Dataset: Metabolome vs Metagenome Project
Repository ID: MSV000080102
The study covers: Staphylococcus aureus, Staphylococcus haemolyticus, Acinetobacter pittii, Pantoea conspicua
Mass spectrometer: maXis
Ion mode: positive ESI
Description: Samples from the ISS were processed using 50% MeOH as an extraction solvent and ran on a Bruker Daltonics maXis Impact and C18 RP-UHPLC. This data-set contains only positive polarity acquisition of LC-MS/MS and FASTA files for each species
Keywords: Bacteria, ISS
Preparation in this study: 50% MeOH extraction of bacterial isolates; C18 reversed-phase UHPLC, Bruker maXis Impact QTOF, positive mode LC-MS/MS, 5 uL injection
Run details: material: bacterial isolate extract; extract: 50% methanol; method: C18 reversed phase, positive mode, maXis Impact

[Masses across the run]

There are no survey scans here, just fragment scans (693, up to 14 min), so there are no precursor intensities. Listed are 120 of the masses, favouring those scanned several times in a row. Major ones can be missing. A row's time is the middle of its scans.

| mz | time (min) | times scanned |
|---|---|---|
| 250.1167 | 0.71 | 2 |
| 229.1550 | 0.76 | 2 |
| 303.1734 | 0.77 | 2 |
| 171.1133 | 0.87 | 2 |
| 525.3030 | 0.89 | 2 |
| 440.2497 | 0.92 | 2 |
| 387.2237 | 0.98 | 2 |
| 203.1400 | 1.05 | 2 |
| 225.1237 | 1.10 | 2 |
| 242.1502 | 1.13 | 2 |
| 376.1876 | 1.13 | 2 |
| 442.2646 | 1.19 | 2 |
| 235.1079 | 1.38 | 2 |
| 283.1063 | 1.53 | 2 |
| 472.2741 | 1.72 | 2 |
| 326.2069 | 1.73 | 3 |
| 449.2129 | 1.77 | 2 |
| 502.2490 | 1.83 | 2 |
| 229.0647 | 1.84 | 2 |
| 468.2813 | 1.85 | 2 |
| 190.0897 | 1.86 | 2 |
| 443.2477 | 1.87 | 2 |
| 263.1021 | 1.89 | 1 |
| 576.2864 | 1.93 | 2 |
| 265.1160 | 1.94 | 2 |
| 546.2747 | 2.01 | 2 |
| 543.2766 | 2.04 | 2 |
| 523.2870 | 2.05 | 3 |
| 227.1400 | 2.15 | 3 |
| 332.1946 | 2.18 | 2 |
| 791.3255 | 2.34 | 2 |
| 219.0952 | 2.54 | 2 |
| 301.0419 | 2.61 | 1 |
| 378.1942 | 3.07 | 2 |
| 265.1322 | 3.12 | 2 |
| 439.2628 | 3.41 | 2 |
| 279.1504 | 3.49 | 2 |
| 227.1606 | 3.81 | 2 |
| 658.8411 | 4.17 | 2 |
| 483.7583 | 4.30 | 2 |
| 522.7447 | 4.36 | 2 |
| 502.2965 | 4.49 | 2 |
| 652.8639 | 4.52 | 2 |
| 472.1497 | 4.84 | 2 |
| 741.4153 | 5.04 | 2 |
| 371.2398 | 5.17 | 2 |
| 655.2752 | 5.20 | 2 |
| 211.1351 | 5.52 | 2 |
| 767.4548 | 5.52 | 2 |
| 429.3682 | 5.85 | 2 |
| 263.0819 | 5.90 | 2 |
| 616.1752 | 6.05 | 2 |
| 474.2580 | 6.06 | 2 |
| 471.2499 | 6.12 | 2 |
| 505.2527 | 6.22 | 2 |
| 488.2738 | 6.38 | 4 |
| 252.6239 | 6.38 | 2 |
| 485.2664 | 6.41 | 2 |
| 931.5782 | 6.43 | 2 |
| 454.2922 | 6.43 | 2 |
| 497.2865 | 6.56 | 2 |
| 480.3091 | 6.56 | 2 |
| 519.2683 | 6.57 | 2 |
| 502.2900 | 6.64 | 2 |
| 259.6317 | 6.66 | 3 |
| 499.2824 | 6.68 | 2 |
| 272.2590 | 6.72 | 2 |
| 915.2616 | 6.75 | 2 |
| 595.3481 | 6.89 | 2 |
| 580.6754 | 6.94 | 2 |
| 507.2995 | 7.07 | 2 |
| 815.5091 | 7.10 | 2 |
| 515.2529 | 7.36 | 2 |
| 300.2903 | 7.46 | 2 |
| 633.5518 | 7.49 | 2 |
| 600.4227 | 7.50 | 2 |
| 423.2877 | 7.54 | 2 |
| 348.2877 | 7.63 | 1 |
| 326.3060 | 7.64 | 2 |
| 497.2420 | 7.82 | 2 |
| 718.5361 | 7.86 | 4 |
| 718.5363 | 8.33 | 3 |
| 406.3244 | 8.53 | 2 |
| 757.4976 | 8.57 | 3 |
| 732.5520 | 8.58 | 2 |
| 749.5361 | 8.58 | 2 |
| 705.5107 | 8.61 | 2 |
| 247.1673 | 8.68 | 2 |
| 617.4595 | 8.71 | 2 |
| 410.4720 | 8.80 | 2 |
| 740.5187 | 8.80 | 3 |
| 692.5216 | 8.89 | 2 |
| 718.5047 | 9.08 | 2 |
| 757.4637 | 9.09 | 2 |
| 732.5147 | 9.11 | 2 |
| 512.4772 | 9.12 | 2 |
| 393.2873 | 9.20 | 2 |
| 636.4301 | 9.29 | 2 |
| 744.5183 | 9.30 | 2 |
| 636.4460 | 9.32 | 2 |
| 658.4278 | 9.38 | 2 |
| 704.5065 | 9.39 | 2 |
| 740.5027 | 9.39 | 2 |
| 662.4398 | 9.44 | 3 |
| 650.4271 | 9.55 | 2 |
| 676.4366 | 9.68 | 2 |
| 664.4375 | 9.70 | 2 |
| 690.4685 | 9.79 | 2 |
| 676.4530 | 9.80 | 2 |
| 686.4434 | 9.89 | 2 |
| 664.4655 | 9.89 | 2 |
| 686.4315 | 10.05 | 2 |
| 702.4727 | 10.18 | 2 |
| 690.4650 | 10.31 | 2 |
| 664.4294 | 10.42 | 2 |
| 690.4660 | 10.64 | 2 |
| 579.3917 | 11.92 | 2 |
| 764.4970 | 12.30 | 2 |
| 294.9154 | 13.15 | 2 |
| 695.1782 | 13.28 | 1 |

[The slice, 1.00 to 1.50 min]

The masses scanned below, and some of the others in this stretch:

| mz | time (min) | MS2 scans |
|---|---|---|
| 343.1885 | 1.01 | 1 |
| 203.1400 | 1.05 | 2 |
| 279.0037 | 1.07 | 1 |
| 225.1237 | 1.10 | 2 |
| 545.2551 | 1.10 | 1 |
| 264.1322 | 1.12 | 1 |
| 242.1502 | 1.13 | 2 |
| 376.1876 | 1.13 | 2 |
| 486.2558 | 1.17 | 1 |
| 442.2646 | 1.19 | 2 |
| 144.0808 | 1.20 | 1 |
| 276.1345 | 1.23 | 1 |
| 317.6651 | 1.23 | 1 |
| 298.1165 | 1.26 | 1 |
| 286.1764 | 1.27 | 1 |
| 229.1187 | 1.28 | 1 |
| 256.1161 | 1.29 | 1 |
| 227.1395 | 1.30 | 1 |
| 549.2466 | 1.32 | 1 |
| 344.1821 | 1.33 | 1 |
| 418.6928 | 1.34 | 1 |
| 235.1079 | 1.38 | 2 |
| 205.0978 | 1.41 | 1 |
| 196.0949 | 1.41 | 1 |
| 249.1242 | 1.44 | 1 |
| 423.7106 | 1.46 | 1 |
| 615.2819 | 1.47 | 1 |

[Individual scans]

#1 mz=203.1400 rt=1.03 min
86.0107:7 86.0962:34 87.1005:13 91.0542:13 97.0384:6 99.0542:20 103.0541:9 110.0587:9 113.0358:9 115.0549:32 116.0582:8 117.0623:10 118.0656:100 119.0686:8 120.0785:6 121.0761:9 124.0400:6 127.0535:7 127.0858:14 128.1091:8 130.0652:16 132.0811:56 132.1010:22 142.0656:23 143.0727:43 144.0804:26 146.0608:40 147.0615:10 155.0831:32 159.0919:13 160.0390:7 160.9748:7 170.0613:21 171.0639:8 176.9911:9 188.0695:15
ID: Tentatively Ala-Leu, CC(C)CC(NC(=O)C(C)N)C(=O)O or a related isomer (C9H18N2O3, [M+H]+). Much of the strong signal is not assigned to this ion.

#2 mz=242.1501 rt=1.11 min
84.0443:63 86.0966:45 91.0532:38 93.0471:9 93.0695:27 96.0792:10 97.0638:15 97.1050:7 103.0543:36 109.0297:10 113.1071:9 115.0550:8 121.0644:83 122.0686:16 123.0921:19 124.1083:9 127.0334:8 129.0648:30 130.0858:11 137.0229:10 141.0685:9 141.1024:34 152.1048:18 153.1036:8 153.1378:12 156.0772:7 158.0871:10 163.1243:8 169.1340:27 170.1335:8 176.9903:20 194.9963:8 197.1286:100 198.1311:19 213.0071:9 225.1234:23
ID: Tentative composition C11H20N3O3+. Estimated probability 0.59.
Fragment ions: 84.0443: C4H6NO+; 86.0966: C5H12N+; 91.0532: C7H7+; 93.0695: C7H9+; 97.0638: C6H9O+; 103.0543: C8H7+; 113.1071: C6H13N2+; 115.0550: C9H7+; 121.0644: C8H9O+; 123.0921: C7H11N2+; 129.0648: C5H9N2O2+; 130.0858: C6H12NO2+; 141.1024: C7H13N2O+; 153.1378: C9H17N2+; 156.0772: C6H10N3O2+; 169.1340: C9H17N2O+; 197.1286: C10H17N2O2+; 225.1234: C11H17N2O3+
Ranked candidates for C11H19N3O3 [M+H]+: CC(C)CC1NC(=O)C(CCC(N)=O)NC1=O, p=0.20; CC(C)CC(NC(=O)C1CCC(=O)N1)C(N)=O, p=0.05; none of these, p=0.75

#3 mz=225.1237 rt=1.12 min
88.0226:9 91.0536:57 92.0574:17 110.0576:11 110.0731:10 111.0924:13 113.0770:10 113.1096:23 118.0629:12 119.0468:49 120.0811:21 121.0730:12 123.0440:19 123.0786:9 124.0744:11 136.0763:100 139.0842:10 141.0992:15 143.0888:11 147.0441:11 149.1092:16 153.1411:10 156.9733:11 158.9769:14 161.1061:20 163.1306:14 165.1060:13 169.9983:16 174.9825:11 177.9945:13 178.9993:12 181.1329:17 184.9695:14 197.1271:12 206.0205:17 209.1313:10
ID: Comes out with scan 1, and the two masses fit one molecule, C9H18N2O3, as [M+H]+ there and [M+Na]+ here. Going by this scan only: Tentative composition C11H17N2O3+.

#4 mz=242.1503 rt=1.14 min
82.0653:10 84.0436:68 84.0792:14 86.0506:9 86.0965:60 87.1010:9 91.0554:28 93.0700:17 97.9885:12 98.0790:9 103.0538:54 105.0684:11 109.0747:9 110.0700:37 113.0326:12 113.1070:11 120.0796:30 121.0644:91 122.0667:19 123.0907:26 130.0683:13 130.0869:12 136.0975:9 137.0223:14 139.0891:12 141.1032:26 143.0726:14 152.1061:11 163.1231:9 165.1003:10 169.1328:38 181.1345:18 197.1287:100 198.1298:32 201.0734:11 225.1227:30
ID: Tentative composition C11H20N3O3+. Another ion of the same compound would help confirm this. Estimated probability 0.72.
Fragment ions: 82.0653: C5H8N+; 84.0436: C4H6NO+; 86.0965: C5H12N+; 93.0700: C7H9+; 103.0538: C8H7+; 113.1070: C6H13N2+; 121.0644: C8H9O+; 123.0907: C7H11N2+; 130.0869: C6H12NO2+; 136.0975: C5H14NO3+; 143.0726: C10H9N+•; 152.1061: C9H14NO+; 163.1231: C10H15N2+; 169.1328: C9H17N2O+; 197.1287: C10H17N2O2+; 225.1227: C11H17N2O3+

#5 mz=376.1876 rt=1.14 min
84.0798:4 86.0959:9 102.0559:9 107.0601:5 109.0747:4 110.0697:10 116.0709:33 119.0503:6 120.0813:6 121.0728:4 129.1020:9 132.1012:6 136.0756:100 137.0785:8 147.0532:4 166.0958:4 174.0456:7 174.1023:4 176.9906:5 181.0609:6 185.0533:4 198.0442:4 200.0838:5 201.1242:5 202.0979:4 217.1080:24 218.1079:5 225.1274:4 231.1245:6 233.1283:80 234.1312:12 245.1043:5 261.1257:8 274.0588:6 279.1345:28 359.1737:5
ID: Tentatively Pro-Tyr-Pro, O=C(NC(Cc1ccc(O)cc1)C(=O)N1CCCC1C(=O)O)C1CCCN1 or a related isomer (C19H25N3O5, [M+H]+). Estimated probability 0.58.
Fragment ions: 84.0798: C5H10N+; 86.0959: C5H12N+; 107.0601: C6H7N2+; 116.0709: C5H10NO2+; 120.0813: C8H10N+; 129.1020: C6H13N2O+; 132.1012: C6H14NO2+; 136.0756: C8H10NO+; 174.1023: C10H12N3+; 181.0609: C8H9N2O3+; 201.1242: C9H17N2O3+; 202.0979: C11H12N3O+; 217.1080: C10H17O5+; 233.1283: C13H17N2O2+; 279.1345: C14H19N2O4+

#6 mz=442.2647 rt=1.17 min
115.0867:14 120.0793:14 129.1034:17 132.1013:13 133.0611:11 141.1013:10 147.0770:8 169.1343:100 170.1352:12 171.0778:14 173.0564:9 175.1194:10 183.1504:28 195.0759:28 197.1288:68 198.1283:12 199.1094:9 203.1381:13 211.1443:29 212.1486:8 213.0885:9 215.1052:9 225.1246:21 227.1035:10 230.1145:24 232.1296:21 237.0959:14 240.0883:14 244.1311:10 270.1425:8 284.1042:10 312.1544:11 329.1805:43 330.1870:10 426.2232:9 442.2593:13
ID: Likely formula C20H35N5O6 ([M+H]+, ion C20H36N5O6+). Estimated probability 0.73.
Fragment ions: 115.0867: C5H11N2O+; 132.1013: C6H14NO2+; 133.0611: C4H9N2O3+; 141.1013: C7H13N2O+; 147.0770: C5H11N2O3+; 169.1343: C9H17N2O+; 173.0564: C6H9N2O4+; 175.1194: C6H15N4O2+; 195.0759: C9H11N2O3+; 197.1288: C10H17N2O2+; 198.1283: C14H16N+; 203.1381: C9H19N2O3+; 211.1443: C11H19N2O2+; 225.1246: C14H15N3+•; 227.1035: C10H15N2O4+; 232.1296: C9H18N3O4+; 240.0883: C12H10N5O+; 312.1544: C14H22N3O5+; 329.1805: C14H25N4O5+

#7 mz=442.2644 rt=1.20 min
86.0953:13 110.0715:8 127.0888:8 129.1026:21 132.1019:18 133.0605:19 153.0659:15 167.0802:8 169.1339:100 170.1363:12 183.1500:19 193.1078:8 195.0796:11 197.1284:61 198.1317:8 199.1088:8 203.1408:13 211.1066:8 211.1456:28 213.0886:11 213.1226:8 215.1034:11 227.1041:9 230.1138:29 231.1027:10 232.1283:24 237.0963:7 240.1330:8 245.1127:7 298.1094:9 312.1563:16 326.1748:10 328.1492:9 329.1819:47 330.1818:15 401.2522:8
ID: Likely formula C20H35N5O6 ([M+H]+, ion C20H36N5O6+). Estimated probability 0.73.
Fragment ions: 86.0953: C5H12N+; 110.0715: C5H8N3+; 129.1026: C6H13N2O+; 132.1019: C6H14NO2+; 133.0605: C4H9N2O3+; 153.0659: C7H9N2O2+; 169.1339: C9H17N2O+; 183.1500: C10H19N2O+; 195.0796: C14H11O+; 197.1284: C10H17N2O2+; 203.1408: C12H17N3+•; 211.1066: C10H15N2O3+; 213.0886: C12H11N3O+•; 213.1226: C10H17N2O3+; 215.1034: C9H15N2O4+; 230.1138: C9H16N3O4+; 231.1027: C14H15O3+; 232.1283: C9H18N3O4+; 240.1330: C11H18N3O3+; 245.1127: C10H17N2O5+; 326.1748: C18H22N4O2+•; 328.1492: C14H22N3O6+; 329.1819: C14H25N4O5+; 330.1818: C18H24N3O3+

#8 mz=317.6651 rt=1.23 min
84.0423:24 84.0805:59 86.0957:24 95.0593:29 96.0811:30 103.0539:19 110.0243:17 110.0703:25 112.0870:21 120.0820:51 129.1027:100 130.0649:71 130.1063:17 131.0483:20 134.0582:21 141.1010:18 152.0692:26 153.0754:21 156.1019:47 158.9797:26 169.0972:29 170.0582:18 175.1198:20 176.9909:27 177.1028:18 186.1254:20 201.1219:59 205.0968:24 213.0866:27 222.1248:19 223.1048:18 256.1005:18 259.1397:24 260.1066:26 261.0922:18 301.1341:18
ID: Low-mass fragments fit 110.0703 C5H8N3+, 110.0243 C5H4NO2+, 103.0539 C8H7+, 96.0811 C6H10N+, 86.0957 C5H12N+, 84.0805 C5H10N+. Commonly read as 110.0703 (histidine immonium), 86.0957 (leucine or isoleucine immonium), 84.0805 (lysine or pipecolate immonium), though other structures fit.

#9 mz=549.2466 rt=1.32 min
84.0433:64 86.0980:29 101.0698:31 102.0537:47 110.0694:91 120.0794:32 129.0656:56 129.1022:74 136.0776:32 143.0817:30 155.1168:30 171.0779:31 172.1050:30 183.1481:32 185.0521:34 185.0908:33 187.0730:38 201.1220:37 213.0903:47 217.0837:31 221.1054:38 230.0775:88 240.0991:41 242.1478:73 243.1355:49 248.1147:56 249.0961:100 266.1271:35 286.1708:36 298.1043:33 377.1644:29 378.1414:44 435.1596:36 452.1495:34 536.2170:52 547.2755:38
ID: Low-mass fragments fit 129.0656 C5H9N2O2+, 101.0698 C4H9N2O+.

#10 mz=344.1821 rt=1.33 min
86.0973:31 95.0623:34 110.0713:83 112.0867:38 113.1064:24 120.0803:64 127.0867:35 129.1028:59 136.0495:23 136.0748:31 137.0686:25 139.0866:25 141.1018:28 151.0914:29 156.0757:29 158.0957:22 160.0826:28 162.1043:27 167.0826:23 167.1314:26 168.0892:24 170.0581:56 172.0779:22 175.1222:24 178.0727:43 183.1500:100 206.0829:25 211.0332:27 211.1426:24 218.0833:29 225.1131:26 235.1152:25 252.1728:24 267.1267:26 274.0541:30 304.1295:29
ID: Losses from the precursor: C8H13NO5 to 141.1018. Low-mass fragments fit 158.0957 C11H12N+, 156.0757 C6H10N3O2+, 129.1028 C6H13N2O+, 127.0867 C6H11N2O+, 120.0803 C8H10N+, 113.1064 C6H13N2+, 86.0973 C5H12N+. Commonly read as 120.0803 (phenylalanine immonium), 86.0973 (leucine or isoleucine immonium), though other structures fit. Formula candidates: C15H26N3O6+ 0.18.

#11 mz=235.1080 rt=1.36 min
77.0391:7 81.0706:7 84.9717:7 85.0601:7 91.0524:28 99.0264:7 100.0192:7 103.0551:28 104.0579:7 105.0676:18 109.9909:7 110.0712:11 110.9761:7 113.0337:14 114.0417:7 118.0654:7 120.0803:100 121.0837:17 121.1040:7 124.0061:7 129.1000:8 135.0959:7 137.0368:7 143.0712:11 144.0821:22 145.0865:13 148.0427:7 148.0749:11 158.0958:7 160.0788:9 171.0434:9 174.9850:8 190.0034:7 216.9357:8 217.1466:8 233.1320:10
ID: Likely formula C12H14N2O3 ([M+H]+, ion C12H15N2O3+). Estimated probability 0.79.
Fragment ions: 77.0391: C6H5+; 81.0706: C6H9+; 103.0551: C8H7+; 113.0337: C4H5N2O2+; 118.0654: C8H8N+; 120.0803: C8H10N+; 148.0749: C9H10NO+; 158.0958: C11H12N+; 171.0434: C11H7O2+

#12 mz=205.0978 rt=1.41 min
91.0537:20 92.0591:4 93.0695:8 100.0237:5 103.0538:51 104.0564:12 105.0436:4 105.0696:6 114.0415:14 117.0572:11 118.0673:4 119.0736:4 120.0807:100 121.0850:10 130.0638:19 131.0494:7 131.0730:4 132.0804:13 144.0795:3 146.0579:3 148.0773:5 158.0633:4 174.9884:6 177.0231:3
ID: The ion is C11H13N2O2+. Estimated probability 0.97.
Fragment ions: 91.0537: C7H7+; 93.0695: C7H9+; 103.0538: C8H7+; 105.0696: C8H9+; 117.0572: C8H7N+•; 120.0807: C8H10N+; 131.0494: C9H7O+; 132.0804: C9H10N+

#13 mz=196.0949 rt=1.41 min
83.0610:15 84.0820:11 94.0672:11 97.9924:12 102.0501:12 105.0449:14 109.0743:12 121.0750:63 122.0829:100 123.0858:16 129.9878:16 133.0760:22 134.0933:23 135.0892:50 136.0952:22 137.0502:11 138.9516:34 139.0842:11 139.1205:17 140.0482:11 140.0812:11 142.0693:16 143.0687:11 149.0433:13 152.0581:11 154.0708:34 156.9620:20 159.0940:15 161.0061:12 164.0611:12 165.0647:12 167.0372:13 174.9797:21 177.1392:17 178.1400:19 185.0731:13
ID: Low-mass fragments fit 140.0812 C6H10N3O+, 121.0750 C7H9N2+.

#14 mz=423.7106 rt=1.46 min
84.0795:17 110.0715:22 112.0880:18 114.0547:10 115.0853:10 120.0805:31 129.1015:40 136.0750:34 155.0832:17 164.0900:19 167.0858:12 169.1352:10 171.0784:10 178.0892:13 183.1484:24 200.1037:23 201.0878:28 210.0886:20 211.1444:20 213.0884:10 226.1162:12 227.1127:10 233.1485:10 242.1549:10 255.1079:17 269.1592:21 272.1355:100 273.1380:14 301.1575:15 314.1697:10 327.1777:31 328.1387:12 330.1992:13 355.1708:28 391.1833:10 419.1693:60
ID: Low-mass fragments fit 120.0805 C8H10N+, 114.0547 C5H8NO2+. Commonly read as 120.0805 (phenylalanine immonium), though other structures fit.

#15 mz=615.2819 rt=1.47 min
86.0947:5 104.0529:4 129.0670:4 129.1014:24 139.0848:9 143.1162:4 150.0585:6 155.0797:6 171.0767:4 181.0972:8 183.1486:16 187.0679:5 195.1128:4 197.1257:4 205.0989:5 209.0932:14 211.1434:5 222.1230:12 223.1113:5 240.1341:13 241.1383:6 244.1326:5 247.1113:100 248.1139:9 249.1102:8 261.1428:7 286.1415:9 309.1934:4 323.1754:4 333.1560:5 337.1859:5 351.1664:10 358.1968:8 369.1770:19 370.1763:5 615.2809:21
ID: Likely formula C26H42N6O9S ([M+H]+, ion C26H43N6O9S+). Estimated probability 0.91.
Fragment ions: 104.0529: C4H10NS+; 129.1014: C6H13N2O+; 150.0585: C5H12NO2S+; 171.0767: C7H11N2O3+; 181.0972: C9H13N2O2+; 183.1486: C10H19N2O+; 195.1128: C10H15N2O2+; 211.1434: C11H19N2O2+; 222.1230: C11H16N3O2+; 240.1341: C11H18N3O3+; 244.1326: C15H18NO2+; 358.1968: C16H28N3O6+; 369.1770: C16H25N4O6+; 615.2809: precursor
Ranked candidates for C26H42N6O9S [M+H]+: CSCCC(NC(=O)C1CCCN1C(=O)C(CCC(=O)O)NC(=O)C(CCCCN)NC(=O)C1CCC(=O)N1)C(=O)O (in silico), p=0.21; none of these, p=0.79

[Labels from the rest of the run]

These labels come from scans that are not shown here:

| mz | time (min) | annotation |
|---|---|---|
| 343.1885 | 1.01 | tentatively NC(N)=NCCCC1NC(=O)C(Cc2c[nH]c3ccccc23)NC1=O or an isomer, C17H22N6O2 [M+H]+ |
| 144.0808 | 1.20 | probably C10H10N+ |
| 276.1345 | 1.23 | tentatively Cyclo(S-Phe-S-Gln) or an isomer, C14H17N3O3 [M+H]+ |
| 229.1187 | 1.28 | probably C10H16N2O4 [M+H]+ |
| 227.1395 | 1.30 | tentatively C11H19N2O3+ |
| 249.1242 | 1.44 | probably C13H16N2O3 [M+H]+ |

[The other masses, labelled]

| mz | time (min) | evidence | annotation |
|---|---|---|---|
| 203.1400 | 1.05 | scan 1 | tentatively Ala-Leu or an isomer, C9H18N2O3 [M+H]+ (the spectrum may be mixed) |
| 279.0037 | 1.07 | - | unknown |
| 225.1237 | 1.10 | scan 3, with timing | tentatively C11H17N2O3+, though it may just be [M+Na]+ of the molecule that gives 203.1400 (tentatively Ala-Leu or an isomer) |
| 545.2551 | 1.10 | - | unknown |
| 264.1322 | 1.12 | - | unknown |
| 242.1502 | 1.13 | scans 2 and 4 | tentatively C11H20N3O3+ |
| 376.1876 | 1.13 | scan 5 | tentatively Pro-Tyr-Pro or an isomer, C19H25N3O5 [M+H]+ |
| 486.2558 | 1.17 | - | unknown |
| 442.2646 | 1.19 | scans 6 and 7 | probably C20H35N5O6 [M+H]+ |
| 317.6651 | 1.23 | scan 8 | unknown |
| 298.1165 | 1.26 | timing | probably [M+Na]+ of the molecule that gives 276.1345 (tentatively Cyclo(S-Phe-S-Gln) or an isomer) |
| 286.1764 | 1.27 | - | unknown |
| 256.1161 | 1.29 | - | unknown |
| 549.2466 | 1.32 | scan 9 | unknown |
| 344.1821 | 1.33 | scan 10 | unknown |
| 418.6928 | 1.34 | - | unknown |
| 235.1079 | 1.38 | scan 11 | probably C12H14N2O3 [M+H]+ |
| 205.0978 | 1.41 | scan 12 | C11H13N2O2+ |
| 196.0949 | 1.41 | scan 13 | unknown |
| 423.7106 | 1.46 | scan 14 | unknown |
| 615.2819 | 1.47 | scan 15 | probably C26H42N6O9S [M+H]+ |

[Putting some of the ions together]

- At 1.23 min, 2 masses probably come from one molecule, tentatively Cyclo(S-Phe-S-Gln) or an isomer (C14H17N3O3): 276.1345 [M+H]+ and 298.1165 [M+Na]+.